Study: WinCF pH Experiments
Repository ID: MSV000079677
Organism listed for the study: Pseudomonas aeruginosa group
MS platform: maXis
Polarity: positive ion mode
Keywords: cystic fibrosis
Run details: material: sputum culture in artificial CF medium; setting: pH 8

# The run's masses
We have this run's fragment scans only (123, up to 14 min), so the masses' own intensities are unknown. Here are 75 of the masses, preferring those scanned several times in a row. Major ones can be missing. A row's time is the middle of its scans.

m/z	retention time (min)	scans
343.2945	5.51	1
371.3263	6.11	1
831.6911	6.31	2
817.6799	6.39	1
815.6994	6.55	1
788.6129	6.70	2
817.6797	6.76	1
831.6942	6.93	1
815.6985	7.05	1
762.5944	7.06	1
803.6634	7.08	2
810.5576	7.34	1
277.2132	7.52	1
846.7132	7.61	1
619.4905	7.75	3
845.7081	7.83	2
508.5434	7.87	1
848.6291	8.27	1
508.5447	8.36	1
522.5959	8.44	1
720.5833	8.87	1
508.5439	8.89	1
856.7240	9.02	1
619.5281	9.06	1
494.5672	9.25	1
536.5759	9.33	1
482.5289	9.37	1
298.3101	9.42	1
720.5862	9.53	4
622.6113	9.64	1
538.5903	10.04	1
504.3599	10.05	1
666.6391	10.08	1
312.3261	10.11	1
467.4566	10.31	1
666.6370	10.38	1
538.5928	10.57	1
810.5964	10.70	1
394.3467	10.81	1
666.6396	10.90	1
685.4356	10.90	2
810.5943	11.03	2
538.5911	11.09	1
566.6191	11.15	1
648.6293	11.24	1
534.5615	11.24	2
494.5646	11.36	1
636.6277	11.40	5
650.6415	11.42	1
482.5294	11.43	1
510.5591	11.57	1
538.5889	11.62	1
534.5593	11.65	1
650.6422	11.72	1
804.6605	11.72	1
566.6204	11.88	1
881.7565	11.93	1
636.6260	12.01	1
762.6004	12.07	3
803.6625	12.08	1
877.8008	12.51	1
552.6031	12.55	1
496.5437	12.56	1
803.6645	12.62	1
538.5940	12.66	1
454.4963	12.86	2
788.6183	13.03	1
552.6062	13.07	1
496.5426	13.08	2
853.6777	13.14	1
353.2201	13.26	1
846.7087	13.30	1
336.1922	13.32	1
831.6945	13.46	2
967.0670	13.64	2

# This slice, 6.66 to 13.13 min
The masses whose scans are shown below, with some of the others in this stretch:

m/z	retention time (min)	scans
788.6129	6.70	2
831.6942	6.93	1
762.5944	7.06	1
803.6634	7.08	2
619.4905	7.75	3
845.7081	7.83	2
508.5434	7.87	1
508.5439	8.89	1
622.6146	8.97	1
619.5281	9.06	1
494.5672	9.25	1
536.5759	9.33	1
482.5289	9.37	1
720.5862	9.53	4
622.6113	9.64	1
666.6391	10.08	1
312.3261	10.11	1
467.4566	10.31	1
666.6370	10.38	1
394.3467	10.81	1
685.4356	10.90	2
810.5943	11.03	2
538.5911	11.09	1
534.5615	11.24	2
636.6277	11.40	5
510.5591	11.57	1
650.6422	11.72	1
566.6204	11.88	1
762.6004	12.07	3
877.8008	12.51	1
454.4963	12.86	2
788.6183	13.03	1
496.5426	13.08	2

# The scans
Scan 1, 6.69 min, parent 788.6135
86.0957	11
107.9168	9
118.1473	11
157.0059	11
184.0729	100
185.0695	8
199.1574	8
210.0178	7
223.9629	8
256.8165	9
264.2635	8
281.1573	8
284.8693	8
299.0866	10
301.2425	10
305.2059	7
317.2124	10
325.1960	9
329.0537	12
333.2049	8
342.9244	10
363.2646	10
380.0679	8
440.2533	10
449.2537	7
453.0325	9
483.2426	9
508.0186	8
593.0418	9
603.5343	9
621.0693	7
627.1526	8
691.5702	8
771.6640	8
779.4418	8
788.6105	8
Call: Fragments are those of a phosphatidylcholine. Mass fits PC 36:1, C44H86NO8P, as [M+H]+.

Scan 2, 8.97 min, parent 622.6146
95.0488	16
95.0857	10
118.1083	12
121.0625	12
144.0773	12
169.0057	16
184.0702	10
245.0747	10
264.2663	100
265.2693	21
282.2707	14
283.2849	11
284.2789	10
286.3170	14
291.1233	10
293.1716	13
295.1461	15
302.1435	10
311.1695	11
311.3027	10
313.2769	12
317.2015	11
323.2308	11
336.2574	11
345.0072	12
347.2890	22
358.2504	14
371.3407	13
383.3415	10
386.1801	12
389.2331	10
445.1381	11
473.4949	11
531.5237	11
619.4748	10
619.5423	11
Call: Ion formula probably C40H80NO3+. Some main peaks are unassigned, so the spectrum may be mixed.

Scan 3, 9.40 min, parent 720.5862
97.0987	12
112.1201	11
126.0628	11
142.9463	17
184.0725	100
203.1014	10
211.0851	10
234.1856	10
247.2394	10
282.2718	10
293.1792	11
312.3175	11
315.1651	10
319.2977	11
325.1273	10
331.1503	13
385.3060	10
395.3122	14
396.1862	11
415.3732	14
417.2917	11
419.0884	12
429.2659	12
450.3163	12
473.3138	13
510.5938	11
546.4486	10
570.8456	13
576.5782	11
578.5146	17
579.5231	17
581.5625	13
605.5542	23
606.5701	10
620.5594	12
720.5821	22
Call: Lipid: PC O-32:0 (C40H82NO7P, [M+H]+).

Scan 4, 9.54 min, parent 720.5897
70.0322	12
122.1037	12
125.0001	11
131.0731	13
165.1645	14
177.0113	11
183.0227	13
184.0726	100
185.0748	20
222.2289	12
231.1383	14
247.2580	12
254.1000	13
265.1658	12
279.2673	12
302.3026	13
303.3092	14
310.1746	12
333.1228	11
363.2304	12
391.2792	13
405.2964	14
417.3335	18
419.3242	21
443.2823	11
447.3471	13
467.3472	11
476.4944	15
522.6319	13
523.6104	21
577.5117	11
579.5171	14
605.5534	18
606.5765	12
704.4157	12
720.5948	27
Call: Level 3: PC O-32:0 | C40H82NO7P | [M+H]+.

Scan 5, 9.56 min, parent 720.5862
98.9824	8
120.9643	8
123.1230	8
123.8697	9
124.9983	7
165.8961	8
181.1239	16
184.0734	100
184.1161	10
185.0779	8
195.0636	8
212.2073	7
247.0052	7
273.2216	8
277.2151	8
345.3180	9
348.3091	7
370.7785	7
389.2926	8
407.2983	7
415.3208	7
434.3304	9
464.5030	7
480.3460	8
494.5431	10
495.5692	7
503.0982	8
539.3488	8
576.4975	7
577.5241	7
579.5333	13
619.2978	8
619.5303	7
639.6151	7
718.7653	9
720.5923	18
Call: Assigned ions: 579.5333 C37H71O4+, 480.3460 C24H51NO6P+, 273.2216 C19H29O+. [M+H]+ of PC O-32:0, C40H82NO7P (rule-based lipid annotation).

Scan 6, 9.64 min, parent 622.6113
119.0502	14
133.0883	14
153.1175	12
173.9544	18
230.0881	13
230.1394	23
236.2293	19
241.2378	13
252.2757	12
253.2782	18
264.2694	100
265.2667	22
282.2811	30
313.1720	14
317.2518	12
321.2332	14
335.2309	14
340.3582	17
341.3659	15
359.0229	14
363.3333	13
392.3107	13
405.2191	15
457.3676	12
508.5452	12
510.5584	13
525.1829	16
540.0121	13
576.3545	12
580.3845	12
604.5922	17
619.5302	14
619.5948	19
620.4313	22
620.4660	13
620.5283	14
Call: Level 3: Cer 18:1;O2/22:0 | C40H79NO3 | [M+H]+.

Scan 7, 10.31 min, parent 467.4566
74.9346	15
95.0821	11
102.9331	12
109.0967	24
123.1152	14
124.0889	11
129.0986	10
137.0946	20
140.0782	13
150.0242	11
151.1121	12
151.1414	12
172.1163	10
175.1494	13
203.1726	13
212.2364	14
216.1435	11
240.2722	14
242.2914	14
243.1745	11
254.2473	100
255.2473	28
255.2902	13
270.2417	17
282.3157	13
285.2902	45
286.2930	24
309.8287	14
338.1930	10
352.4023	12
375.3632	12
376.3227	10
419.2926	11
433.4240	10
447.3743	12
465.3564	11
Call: Small ions: 151.1121 C10H15O+. Candidate ion formulas, none certain: C29H59N2O2+, score 0.14. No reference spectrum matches.

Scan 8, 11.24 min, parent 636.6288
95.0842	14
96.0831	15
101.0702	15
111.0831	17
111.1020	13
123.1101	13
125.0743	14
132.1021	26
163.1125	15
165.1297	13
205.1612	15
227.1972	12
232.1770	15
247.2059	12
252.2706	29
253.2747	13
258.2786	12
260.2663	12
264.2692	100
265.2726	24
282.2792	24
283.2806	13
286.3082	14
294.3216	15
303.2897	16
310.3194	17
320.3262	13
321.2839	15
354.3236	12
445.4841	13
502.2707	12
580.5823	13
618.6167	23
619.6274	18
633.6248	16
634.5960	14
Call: Cer 18:1;O2/23:0, C41H81NO3, [M+H]+; ceramide by its class-specific fragments.

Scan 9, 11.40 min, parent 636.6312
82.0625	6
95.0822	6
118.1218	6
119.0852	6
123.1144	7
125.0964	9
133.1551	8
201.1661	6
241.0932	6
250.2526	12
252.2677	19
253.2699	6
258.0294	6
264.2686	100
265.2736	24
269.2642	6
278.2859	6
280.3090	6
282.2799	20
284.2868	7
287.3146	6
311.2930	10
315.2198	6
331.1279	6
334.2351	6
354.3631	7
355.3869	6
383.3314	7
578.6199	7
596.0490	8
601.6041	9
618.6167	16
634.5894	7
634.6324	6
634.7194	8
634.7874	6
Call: Level 3: Cer 18:1;O2/23:0 | C41H81NO3 | [M+H]+.

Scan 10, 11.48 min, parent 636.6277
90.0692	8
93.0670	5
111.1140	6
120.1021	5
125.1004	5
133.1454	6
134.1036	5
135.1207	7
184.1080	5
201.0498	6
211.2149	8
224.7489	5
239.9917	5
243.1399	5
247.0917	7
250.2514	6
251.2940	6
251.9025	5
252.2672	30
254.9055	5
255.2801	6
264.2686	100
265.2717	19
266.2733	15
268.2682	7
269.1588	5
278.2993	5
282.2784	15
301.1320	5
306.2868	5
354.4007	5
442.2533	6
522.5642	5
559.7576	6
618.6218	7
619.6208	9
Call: Level 3: Cer 18:1;O2/23:0 | C41H81NO3 | [M+H]+. Double-bond positions are not determined.

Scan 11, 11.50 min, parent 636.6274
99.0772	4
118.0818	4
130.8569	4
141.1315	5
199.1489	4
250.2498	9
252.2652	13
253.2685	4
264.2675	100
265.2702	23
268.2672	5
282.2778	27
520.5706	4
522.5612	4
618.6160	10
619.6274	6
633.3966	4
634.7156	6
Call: [M+H]+ of Cer 18:1;O2/23:0, C41H81NO3 (rule-based lipid annotation).

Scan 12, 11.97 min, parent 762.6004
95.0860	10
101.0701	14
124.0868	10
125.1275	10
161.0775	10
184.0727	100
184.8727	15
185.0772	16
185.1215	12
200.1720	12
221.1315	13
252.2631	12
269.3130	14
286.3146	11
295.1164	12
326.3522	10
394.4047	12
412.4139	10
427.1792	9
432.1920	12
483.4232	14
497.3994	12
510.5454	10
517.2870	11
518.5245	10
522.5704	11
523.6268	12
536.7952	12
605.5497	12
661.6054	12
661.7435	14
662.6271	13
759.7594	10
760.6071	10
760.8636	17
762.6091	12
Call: Fragments are those of a phosphatidylcholine. Mass fits PC 34:0, C42H84NO8P, as [M+H]+. Only the total of carbons and double bonds is known.

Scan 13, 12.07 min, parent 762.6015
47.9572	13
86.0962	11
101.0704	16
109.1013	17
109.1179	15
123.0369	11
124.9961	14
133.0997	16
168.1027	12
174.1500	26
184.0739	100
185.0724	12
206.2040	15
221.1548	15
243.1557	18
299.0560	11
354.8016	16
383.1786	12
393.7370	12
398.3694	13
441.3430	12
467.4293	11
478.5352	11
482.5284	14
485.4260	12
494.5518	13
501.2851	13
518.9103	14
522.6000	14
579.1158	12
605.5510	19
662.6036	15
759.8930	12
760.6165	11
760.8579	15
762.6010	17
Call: Level 3: PC 34:0 | C42H84NO8P | [M+H]+.

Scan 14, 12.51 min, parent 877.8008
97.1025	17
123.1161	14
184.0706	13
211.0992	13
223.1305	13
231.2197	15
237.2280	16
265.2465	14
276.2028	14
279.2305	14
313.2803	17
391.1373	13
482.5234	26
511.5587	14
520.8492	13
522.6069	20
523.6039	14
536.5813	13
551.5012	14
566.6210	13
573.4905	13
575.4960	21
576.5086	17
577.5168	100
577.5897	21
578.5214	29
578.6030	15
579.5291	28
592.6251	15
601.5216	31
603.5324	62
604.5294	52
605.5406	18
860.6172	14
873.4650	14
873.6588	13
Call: Ion formula probably C55H106NO6+. The selected precursor is its M+1 isotope peak.

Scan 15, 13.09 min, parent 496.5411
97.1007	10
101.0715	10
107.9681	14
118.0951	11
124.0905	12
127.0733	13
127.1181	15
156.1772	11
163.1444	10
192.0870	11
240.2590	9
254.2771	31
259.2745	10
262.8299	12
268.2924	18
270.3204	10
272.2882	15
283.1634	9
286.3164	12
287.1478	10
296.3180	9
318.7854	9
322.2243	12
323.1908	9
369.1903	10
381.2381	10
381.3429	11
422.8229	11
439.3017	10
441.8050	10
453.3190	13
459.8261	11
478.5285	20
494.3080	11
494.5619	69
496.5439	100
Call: Neutral losses: H2O to 478.5285. Small ions: 101.0715 C4H9N2O+, 97.1007 C7H13+. Formula: undetermined. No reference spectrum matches.

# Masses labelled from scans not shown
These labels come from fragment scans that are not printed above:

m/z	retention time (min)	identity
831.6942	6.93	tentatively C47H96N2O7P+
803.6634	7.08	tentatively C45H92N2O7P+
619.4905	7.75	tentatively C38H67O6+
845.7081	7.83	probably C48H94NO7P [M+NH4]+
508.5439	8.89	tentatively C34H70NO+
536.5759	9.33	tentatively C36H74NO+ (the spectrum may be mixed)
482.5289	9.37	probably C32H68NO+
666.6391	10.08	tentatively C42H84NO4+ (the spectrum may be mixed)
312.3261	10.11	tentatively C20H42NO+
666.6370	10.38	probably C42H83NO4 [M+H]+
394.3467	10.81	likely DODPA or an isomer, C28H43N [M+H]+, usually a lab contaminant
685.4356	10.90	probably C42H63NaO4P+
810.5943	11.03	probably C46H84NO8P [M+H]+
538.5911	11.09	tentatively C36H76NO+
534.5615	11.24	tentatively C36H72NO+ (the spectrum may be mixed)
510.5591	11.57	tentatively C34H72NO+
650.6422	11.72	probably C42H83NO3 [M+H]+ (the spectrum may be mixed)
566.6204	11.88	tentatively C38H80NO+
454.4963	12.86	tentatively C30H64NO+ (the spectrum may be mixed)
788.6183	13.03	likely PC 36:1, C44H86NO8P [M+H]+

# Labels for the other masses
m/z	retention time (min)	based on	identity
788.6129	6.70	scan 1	PC 36:1, C44H86NO8P [M+H]+
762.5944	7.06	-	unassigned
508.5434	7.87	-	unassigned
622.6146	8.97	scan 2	tentatively C40H80NO3+ (the spectrum may be mixed)
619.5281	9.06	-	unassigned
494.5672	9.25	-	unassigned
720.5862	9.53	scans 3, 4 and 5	PC O-32:0, C40H82NO7P [M+H]+
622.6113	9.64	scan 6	Cer 18:1;O2/22:0, C40H79NO3 [M+H]+
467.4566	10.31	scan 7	unassigned
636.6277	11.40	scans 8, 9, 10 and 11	Cer 18:1;O2/23:0, C41H81NO3 [M+H]+
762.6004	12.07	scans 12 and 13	PC 34:0, C42H84NO8P [M+H]+
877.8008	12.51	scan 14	perhaps an isotope peak of C55H106NO6+
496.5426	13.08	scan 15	unassigned